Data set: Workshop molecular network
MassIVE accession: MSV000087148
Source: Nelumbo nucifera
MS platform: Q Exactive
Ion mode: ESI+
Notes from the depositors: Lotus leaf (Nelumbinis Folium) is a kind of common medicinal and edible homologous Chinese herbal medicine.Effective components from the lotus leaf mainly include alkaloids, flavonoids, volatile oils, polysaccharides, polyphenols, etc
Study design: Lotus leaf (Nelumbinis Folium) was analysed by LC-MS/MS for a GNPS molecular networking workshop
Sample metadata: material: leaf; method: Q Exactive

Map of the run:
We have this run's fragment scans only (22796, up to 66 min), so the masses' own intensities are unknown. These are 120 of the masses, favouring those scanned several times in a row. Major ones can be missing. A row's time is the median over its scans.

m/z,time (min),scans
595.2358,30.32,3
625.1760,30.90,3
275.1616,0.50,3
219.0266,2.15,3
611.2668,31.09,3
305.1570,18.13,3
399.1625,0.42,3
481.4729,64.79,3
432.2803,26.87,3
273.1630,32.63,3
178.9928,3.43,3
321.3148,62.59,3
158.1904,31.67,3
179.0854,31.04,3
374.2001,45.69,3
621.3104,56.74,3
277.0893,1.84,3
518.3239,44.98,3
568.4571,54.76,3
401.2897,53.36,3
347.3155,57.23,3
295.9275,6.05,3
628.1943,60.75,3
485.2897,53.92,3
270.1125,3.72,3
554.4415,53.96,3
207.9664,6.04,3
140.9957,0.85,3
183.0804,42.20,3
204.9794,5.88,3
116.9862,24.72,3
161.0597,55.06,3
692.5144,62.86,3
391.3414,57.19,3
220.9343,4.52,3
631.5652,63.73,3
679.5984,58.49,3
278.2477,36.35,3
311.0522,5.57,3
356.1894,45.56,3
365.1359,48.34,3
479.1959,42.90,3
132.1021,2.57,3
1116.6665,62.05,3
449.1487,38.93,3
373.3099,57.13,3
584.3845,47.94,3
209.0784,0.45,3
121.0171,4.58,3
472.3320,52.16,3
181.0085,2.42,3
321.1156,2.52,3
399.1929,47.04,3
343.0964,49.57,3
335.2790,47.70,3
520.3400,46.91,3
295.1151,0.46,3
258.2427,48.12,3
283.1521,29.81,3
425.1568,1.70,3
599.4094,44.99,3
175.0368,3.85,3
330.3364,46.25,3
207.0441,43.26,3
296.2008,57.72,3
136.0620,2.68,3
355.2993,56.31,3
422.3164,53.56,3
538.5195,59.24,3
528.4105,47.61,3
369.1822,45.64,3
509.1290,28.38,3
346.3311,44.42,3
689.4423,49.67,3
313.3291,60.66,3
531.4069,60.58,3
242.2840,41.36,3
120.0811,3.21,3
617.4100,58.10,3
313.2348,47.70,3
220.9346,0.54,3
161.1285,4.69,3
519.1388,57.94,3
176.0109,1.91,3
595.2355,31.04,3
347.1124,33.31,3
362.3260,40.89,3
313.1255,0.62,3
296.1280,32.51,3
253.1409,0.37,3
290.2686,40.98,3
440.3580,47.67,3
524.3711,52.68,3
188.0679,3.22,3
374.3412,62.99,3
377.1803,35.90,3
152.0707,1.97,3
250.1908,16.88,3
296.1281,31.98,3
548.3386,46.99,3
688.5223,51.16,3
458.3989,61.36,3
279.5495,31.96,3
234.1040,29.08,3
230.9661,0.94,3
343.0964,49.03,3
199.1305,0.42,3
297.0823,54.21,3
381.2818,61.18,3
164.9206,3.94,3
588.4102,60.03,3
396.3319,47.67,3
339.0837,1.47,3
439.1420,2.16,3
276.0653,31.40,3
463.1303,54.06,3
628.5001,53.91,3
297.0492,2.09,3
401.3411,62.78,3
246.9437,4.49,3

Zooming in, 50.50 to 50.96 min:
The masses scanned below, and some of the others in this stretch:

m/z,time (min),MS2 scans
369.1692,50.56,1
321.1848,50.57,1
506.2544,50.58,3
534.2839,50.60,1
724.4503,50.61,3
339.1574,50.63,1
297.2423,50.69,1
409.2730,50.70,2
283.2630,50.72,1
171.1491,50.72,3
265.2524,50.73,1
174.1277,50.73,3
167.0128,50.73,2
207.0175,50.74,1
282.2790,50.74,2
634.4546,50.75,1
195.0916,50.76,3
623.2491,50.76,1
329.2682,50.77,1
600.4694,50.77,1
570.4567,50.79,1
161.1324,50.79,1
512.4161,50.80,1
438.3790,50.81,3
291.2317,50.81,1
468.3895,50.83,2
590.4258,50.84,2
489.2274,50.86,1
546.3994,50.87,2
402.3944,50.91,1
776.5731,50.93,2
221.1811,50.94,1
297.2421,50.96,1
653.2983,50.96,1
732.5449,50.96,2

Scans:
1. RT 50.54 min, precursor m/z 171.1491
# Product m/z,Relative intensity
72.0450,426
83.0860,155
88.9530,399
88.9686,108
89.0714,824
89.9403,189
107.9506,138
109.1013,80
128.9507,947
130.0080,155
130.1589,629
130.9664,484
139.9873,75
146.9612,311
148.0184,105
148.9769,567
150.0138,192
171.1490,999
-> Tentative composition C9H19N2O+. Much of the strong signal is not assigned to this ion.

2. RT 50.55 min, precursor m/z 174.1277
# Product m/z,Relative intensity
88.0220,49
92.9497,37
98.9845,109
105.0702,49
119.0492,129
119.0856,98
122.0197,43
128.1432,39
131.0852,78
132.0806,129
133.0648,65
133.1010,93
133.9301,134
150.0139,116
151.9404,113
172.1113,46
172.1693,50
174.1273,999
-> Tentative composition C12H16N+.

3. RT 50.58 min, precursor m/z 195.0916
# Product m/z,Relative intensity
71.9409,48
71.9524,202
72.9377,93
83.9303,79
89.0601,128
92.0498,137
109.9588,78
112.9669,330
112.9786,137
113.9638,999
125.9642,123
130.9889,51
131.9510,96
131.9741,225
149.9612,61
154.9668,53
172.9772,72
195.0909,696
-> Likely inorganic or metal-containing ion.

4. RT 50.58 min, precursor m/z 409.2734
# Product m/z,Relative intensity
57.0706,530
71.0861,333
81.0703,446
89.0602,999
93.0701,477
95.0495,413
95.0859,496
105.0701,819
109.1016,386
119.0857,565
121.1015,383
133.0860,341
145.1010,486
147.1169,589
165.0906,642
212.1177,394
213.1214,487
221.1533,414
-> Tentative composition C27H37O3+.
Annotated peaks: m/z 57.0706 C4H9+ | m/z 71.0861 C5H11+ | m/z 81.0703 C6H9+ | m/z 93.0701 C7H9+ | m/z 95.0495 C6H7O+ | m/z 95.0859 C7H11+ | m/z 105.0701 C8H9+ | m/z 109.1016 C8H13+ | m/z 119.0857 C9H11+ | m/z 121.1015 C9H13+ | m/z 145.1010 C11H13+ | m/z 147.1169 C11H15+ | m/z 165.0906 C10H13O2+ | m/z 221.1533 C14H21O2+ (loss of C13H16O)

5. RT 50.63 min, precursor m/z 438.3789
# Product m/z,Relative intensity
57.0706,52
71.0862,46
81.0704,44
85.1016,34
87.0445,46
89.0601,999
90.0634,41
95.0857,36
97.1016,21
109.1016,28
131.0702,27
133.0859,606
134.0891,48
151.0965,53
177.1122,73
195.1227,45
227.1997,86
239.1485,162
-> Likely formula C23H48O6 ([M+NH4]+, ion C23H52NO6+). Likely class: Organooxygen compounds.
Annotated peaks: m/z 57.0706 C4H9+ | m/z 71.0862 C5H11+ | m/z 81.0704 C6H9+ | m/z 87.0445 C4H7O2+ | m/z 151.0965 C6H15O4+ | m/z 195.1227 C8H19O5+ | m/z 239.1485 C10H23O6+ (loss of C13H29N)
Candidates for C23H48O6 [M+NH4]+, with the chance of each: 2-[2-[2-[2-(2-tridecoxyethoxy)ethoxy]ethoxy]ethoxy]ethanol, CCCCCCCCCCCCCOCCOCCOCCOCCOCCO, p=13% | CCCCCCCCCCCC(C)OCCOCCOCCOCCOCCO (in silico), p=8% | CCCCCCCC(CCCCC)OCCOCCOCCOCCOCCO, p=3% | not listed, p=76%

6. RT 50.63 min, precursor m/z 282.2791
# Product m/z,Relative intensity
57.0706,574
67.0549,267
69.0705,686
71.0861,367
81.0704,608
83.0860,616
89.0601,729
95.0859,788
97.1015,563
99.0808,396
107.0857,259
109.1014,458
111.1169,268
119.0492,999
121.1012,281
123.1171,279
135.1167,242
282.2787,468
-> Composition C18H36NO+; not identified further.
Annotated peaks: m/z 57.0706 C4H9+ | m/z 67.0549 C5H7+ | m/z 69.0705 C5H9+ | m/z 71.0861 C5H11+ | m/z 81.0704 C6H9+ | m/z 83.0860 C6H11+ (loss of C12H25NO) | m/z 95.0859 C7H11+ (loss of C11H25NO) | m/z 97.1015 C7H13+ (loss of C11H23NO) | m/z 99.0808 C6H11O+ (loss of C12H25N) | m/z 107.0857 C8H11+ | m/z 109.1014 C8H13+ (loss of C10H23NO) | m/z 111.1169 C8H15+ (loss of C10H21NO) | m/z 121.1012 C9H13+ | m/z 123.1171 C9H15+ (loss of C9H21NO) | m/z 135.1167 C10H15+ | m/z 282.2787 C18H36NO+ (precursor)

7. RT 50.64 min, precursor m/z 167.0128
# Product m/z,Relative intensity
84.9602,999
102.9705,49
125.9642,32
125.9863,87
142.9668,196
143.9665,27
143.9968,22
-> Likely inorganic or metal-containing ion.

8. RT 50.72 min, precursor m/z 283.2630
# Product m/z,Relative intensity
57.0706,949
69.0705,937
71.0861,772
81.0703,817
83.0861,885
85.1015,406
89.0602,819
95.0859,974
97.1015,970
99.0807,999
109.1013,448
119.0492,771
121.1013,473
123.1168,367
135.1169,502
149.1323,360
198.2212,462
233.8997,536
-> Composition C18H35O2+; not identified further.
Annotated peaks: m/z 57.0706 C4H9+ | m/z 69.0705 C5H9+ | m/z 71.0861 C5H11+ | m/z 81.0703 C6H9+ | m/z 83.0861 C6H11+ | m/z 85.1015 C6H13+ (loss of C12H22O2) | m/z 95.0859 C7H11+ (loss of C11H24O2) | m/z 97.1015 C7H13+ (loss of C11H22O2) | m/z 99.0807 C6H11O+ (loss of C12H24O) | m/z 109.1013 C8H13+ (loss of C10H22O2) | m/z 121.1013 C9H13+ | m/z 123.1168 C9H15+ (loss of C9H20O2) | m/z 135.1169 C10H15+ | m/z 149.1323 C11H17+

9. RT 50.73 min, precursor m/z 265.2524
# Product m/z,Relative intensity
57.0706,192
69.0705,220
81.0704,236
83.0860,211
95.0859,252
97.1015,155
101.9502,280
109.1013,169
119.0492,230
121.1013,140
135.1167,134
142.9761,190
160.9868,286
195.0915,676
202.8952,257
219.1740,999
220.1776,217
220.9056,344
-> Composition C18H33O+; not identified further. Much of the strong signal is not assigned to this ion.

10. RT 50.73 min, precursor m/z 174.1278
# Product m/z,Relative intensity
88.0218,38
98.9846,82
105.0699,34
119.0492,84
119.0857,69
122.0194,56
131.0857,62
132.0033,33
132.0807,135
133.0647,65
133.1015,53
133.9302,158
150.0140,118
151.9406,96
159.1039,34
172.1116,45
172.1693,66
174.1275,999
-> Tentative composition C12H16N+. This scan alone may not settle the call.

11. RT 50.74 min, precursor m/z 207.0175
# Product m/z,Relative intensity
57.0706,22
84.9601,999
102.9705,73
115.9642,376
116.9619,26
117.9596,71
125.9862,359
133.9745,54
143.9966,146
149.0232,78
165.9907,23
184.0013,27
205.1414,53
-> Likely inorganic or metal-containing ion.

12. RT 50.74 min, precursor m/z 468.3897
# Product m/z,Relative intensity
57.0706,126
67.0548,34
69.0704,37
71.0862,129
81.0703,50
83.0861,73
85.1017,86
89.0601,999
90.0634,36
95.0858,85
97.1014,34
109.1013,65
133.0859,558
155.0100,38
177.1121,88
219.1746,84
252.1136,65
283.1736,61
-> Likely formula C24H50O7 ([M+NH4]+, ion C24H54NO7+). Likely class: Organooxygen compounds.
Annotated peaks: m/z 57.0706 C4H9+ | m/z 71.0862 C5H11+ | m/z 81.0703 C6H9+ | m/z 83.0861 C6H11+ | m/z 85.1017 C6H13+ | m/z 95.0858 C7H11+ | m/z 109.1013 C8H13+ | m/z 219.1746 C15H23O+
Candidates for C24H50O7 [M+NH4]+, with the chance of each: Hexaethylene glycol monododecyl ether, CCCCCCCCCCCCOCCOCCOCCOCCOCCOCCO, p=31% | not listed, p=69%

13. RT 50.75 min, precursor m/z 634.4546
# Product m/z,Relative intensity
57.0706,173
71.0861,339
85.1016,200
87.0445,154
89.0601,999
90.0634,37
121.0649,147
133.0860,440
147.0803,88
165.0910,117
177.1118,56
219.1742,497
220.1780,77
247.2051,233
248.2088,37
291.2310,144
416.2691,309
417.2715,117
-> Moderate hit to Nonoxynol-9, CCCCCCCCCc1ccc(OCCOCCOCCOCCOCCOCCOCCOCCOCCO)cc1; C33H60O10 as [M+NH4]+. The formula is firmer than the structure.
Annotated peaks: m/z 57.0706 C4H9+ | m/z 71.0861 C5H11+ | m/z 85.1016 C6H13+ | m/z 87.0445 C4H7O2+ | m/z 89.0601 C4H9O2+ | m/z 121.0649 C8H9O+ | m/z 133.0860 C6H13O3+ | m/z 147.0803 C10H11O+ | m/z 165.0910 C10H13O2+ | m/z 177.1118 C8H17O4+ | m/z 247.2051 C17H27O+

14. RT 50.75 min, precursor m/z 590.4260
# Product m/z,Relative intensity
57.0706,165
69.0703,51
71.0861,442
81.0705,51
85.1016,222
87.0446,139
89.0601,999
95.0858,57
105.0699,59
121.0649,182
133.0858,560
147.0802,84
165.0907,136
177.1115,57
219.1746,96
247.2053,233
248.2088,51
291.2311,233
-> Tentatively CCCCCCCCCc1ccc(OCCOCCOCCOCCOCCOCCOCCOCCO)cc1 or a related isomer (C31H56O9, [M+NH4]+). Likely class: Phenol ethers.
Annotated peaks: m/z 57.0706 C4H9+ | m/z 69.0703 C5H9+ | m/z 71.0861 C5H11+ | m/z 81.0705 C6H9+ | m/z 85.1016 C6H13+ | m/z 87.0446 C4H7O2+ | m/z 95.0858 C7H11+ | m/z 105.0699 C8H9+ | m/z 121.0649 C8H9O+ | m/z 147.0802 C10H11O+ | m/z 165.0907 C10H13O2+ | m/z 219.1746 C15H23O+ | m/z 247.2053 C17H27O+
Candidates for C31H56O9 [M+NH4]+, with the chance of each: CCCCCCCCCc1ccc(OCCOCCOCCOCCOCCOCCOCCOCCO)cc1, p=42% | CCCCCCC(C)(C)c1ccc(OCCOCCOCCOCCOCCOCCOCCOCCO)cc1, p=7% | CCC(C)CCC(CC)c1ccc(OCCOCCOCCOCCOCCOCCOCCOCCO)cc1, p=3% | not listed, p=48%

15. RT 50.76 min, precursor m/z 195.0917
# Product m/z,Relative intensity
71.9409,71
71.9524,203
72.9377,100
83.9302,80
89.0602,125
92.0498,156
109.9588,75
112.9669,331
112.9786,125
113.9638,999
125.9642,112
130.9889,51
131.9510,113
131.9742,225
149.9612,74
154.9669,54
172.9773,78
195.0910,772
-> Likely inorganic or metal-containing ion.

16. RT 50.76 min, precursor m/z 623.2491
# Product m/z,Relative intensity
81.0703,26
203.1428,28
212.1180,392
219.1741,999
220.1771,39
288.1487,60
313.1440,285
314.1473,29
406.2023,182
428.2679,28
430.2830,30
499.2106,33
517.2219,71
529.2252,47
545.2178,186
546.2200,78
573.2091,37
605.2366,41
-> Tentative composition C35H35N4O7+.
Annotated peaks: m/z 212.1180 C13H14N3+ | m/z 219.1741 C15H23O+ | m/z 313.1440 C19H21O4+ | m/z 406.2023 C25H28NO4+ | m/z 517.2219 C31H33O7+ (loss of C4H2N4) | m/z 529.2252 C33H29N4O3+ (loss of C2H6O4) | m/z 545.2178 C33H29N4O4+ (loss of C2H6O3)

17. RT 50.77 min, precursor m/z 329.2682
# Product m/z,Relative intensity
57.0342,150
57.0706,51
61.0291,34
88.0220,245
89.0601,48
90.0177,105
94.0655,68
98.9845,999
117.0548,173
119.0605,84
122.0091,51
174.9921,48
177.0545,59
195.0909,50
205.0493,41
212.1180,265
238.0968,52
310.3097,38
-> Low-mass fragments fit 119.0605 C7H7N2+, 117.0548 C5H9O3+, 94.0655 C6H8N+. No formula scored well. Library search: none.

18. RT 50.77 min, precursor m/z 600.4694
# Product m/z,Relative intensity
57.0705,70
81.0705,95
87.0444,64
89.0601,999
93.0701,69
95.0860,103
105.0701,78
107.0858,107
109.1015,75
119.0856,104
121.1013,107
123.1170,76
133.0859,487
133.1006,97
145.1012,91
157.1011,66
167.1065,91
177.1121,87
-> Tentatively Polidocanol, CCCCCCCCCCCCOCCOCCOCCOCCOCCOCCOCCOCCOCCO or a related isomer (C30H62O10, [M+NH4]+).
Annotated peaks: m/z 57.0705 C4H9+ | m/z 81.0705 C6H9+ | m/z 87.0444 C4H7O2+ | m/z 89.0601 C4H9O2+ | m/z 93.0701 C7H9+ | m/z 95.0860 C7H11+ | m/z 105.0701 C8H9+ | m/z 107.0858 C8H11+ | m/z 109.1015 C8H13+ | m/z 119.0856 C9H11+ | m/z 121.1013 C9H13+ | m/z 123.1170 C9H15+ | m/z 133.0859 C6H13O3+ | m/z 133.1006 C10H13+ | m/z 145.1012 C11H13+ | m/z 157.1011 C12H13+ | m/z 167.1065 C10H15O2+ | m/z 177.1121 C8H17O4+

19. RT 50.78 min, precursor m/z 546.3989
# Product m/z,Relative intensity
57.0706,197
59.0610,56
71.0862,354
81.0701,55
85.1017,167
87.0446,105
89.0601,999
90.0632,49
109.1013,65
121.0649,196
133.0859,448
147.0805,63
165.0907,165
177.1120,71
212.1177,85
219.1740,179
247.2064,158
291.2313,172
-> [M+NH4]+ of C29H52O8; best candidate, uncertain: CCCCCCCCCc1ccc(OCCOCCOCCOCCOCCOCCOCCO)cc1. Likely class: Phenol ethers.
Annotated peaks: m/z 57.0706 C4H9+ | m/z 71.0862 C5H11+ | m/z 81.0701 C6H9+ | m/z 85.1017 C6H13+ | m/z 87.0446 C4H7O2+ | m/z 109.1013 C8H13+ | m/z 121.0649 C8H9O+ | m/z 147.0805 C10H11O+ | m/z 165.0907 C10H13O2+ | m/z 219.1740 C15H23O+ | m/z 247.2064 C17H27O+ | m/z 291.2313 C19H31O2+
Candidates for C29H52O8 [M+NH4]+, with the chance of each: CCCCCCCCCc1ccc(OCCOCCOCCOCCOCCOCCOCCO)cc1, p=52% | CCCCCCC(C)(C)c1ccc(OCCOCCOCCOCCOCCOCCOCCO)cc1, p=9% | CCC(C)CCC(CC)c1ccc(OCCOCCOCCOCCOCCOCCOCCO)cc1, p=4% | not listed, p=35%

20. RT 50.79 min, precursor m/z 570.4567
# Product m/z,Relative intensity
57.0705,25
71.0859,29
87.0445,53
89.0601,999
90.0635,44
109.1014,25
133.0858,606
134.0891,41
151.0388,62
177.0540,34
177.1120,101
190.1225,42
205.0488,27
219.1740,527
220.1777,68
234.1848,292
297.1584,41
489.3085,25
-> Tentative composition C29H64NO9+. This spectrum alone may not be enough to confirm it.
Annotated peaks: m/z 87.0445 C4H7O2+ | m/z 89.0601 C4H9O2+ | m/z 133.0858 C6H13O3+ | m/z 151.0388 C8H7O3+ | m/z 177.1120 C8H17O4+ | m/z 190.1225 C12H16NO+ | m/z 219.1740 C15H23O+ | m/z 234.1848 C15H24NO+

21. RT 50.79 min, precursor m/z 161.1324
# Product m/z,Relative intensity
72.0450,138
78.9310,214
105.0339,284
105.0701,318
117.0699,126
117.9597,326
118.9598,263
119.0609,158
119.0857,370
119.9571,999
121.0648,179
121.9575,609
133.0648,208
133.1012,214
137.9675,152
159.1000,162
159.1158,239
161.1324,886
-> Composition C12H17+; not identified further. Possibly formed in the source. Much of the strong signal is not assigned to this ion.

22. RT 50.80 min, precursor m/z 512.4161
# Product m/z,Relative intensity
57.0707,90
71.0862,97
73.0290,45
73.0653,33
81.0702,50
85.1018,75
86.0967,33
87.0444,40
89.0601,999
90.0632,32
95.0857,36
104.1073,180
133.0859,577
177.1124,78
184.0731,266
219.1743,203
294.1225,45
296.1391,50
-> Tentative composition C26H58NO8+.
Annotated peaks: m/z 57.0707 C4H9+ | m/z 71.0862 C5H11+ | m/z 73.0290 C3H5O2+ | m/z 81.0702 C6H9+ | m/z 85.1018 C6H13+ | m/z 87.0444 C4H7O2+ | m/z 89.0601 C4H9O2+ | m/z 133.0859 C6H13O3+ | m/z 177.1124 C8H17O4+ | m/z 219.1743 C15H23O+
Candidates for C26H54O8 [M+NH4]+, with the chance of each: Dodecylheptaglycol, CCCCCCCCCCCCOCCOCCOCCOCCOCCOCCOCCO, p=35% | not listed, p=65%

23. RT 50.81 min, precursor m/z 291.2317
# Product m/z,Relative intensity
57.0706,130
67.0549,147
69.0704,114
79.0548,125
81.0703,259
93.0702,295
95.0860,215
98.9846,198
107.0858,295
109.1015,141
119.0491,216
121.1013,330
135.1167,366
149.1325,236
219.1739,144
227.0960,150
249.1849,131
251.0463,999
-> Composition C19H31O2+; not identified further.
Annotated peaks: m/z 57.0706 C4H9+ | m/z 67.0549 C5H7+ | m/z 69.0704 C5H9+ | m/z 79.0548 C6H7+ | m/z 81.0703 C6H9+ | m/z 93.0702 C7H9+ (loss of C12H22O2) | m/z 95.0860 C7H11+ (loss of C12H20O2) | m/z 107.0858 C8H11+ (loss of C11H20O2) | m/z 109.1015 C8H13+ (loss of C11H18O2) | m/z 119.0491 C8H7O+ (loss of C11H24O) | m/z 121.1013 C9H13+ (loss of C10H18O2) | m/z 135.1167 C10H15+ (loss of C9H16O2) | m/z 149.1325 C11H17+ (loss of C8H14O2) | m/z 219.1739 C15H23O+ (loss of C4H8O) | m/z 249.1849 C16H25O2+ (loss of C3H6)

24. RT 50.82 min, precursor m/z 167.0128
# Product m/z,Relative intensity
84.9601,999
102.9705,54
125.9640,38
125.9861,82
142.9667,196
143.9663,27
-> Likely inorganic or metal-containing ion.

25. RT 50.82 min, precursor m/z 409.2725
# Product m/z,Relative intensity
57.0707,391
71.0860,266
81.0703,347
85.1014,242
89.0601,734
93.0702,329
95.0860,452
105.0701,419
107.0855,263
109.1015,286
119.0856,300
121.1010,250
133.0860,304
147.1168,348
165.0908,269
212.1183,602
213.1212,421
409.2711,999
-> Low-mass fragments fit 147.1168 C11H15+, 133.0860 C6H13O3+, 121.1010 C9H13+, 119.0856 C9H11+, 109.1015 C8H13+, 107.0855 C8H11+, 105.0701 C8H9+, 95.0860 C7H11+, 93.0702 C7H9+, 89.0601 C4H9O2+, 85.1014 C6H13+, 81.0703 C6H9+, 71.0860 C5H11+. Possible markers: 133.0860 (polyethylene glycol unit), 89.0601 (polyethylene glycol unit). No formula scored well. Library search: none.

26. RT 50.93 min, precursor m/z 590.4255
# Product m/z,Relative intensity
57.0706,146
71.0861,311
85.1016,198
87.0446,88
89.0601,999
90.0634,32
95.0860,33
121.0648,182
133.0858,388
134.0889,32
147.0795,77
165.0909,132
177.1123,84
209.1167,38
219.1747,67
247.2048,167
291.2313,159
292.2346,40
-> Tentatively CCCCCCCCCc1ccc(OCCOCCOCCOCCOCCOCCOCCOCCO)cc1 or a related isomer (C31H56O9, [M+NH4]+).
Annotated peaks: m/z 57.0706 C4H9+ | m/z 71.0861 C5H11+ | m/z 85.1016 C6H13+ | m/z 87.0446 C4H7O2+ | m/z 121.0648 C8H9O+ | m/z 165.0909 C10H13O2+ | m/z 219.1747 C15H23O+ | m/z 291.2313 C19H31O2+
Candidates for C31H56O9 [M+NH4]+, with the chance of each: CCCCCCCCCc1ccc(OCCOCCOCCOCCOCCOCCOCCOCCO)cc1, p=42% | CCCCCCC(C)(C)c1ccc(OCCOCCOCCOCCOCCOCCOCCOCCO)cc1, p=7% | CCC(C)CCC(CC)c1ccc(OCCOCCOCCOCCOCCOCCOCCOCCO)cc1, p=3% | not listed, p=48%

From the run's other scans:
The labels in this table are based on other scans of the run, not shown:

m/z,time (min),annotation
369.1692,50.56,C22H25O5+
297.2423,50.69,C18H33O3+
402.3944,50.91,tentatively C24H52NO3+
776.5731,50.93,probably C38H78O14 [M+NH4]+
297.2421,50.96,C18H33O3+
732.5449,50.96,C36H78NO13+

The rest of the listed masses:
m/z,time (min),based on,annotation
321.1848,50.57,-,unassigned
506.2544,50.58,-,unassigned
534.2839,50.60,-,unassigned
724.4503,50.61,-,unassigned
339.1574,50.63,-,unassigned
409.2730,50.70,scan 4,tentatively C27H37O3+
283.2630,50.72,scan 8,C18H35O2+
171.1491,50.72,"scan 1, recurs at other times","tentatively C9H19N2O+ (the spectrum may be mixed) (perhaps background, or a peak's tail)"
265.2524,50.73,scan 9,probably C18H33O+ (the spectrum may be mixed)
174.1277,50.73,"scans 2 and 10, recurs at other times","tentatively C12H16N+ (perhaps background, or a peak's tail)"
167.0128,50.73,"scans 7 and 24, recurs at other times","probably an inorganic or metal-containing ion (perhaps background, or a peak's tail)"
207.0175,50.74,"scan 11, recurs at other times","probably an inorganic or metal-containing ion (perhaps background, or a peak's tail)"
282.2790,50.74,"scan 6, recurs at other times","C18H36NO+ (perhaps background, or a peak's tail)"
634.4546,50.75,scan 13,"tentatively Nonoxynol-9 or an isomer, C33H60O10 [M+NH4]+, usually a lab contaminant"
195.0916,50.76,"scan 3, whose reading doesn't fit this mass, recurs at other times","unassigned (perhaps background, or a peak's tail)"
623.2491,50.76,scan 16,tentatively C35H35N4O7+
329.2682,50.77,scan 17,unassigned
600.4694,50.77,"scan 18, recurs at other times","tentatively Polidocanol or an isomer, C30H62O10 [M+NH4]+, usually a lab contaminant (perhaps background, or a peak's tail)"
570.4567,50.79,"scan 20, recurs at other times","tentatively C29H64NO9+ (perhaps background, or a peak's tail)"
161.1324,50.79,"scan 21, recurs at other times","probably C12H17+ (the spectrum may be mixed) (perhaps background, or a peak's tail)"
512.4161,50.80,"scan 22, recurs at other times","tentatively C26H58NO8+ (perhaps background, or a peak's tail)"
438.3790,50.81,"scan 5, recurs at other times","probably C23H48O6 [M+NH4]+ (perhaps background, or a peak's tail)"
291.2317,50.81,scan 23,C19H31O2+
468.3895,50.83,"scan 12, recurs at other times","probably C24H50O7 [M+NH4]+ (perhaps background, or a peak's tail)"
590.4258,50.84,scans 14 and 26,"tentatively CCCCCCCCCc1ccc(OCCOCCOCCOCCOCCOCCOCCOCCO)cc1 or an isomer, C31H56O9 [M+NH4]+, usually a lab contaminant"
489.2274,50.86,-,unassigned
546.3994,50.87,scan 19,"tentatively CCCCCCCCCc1ccc(OCCOCCOCCOCCOCCOCCOCCO)cc1, C29H52O8 [M+NH4]+, usually a lab contaminant"
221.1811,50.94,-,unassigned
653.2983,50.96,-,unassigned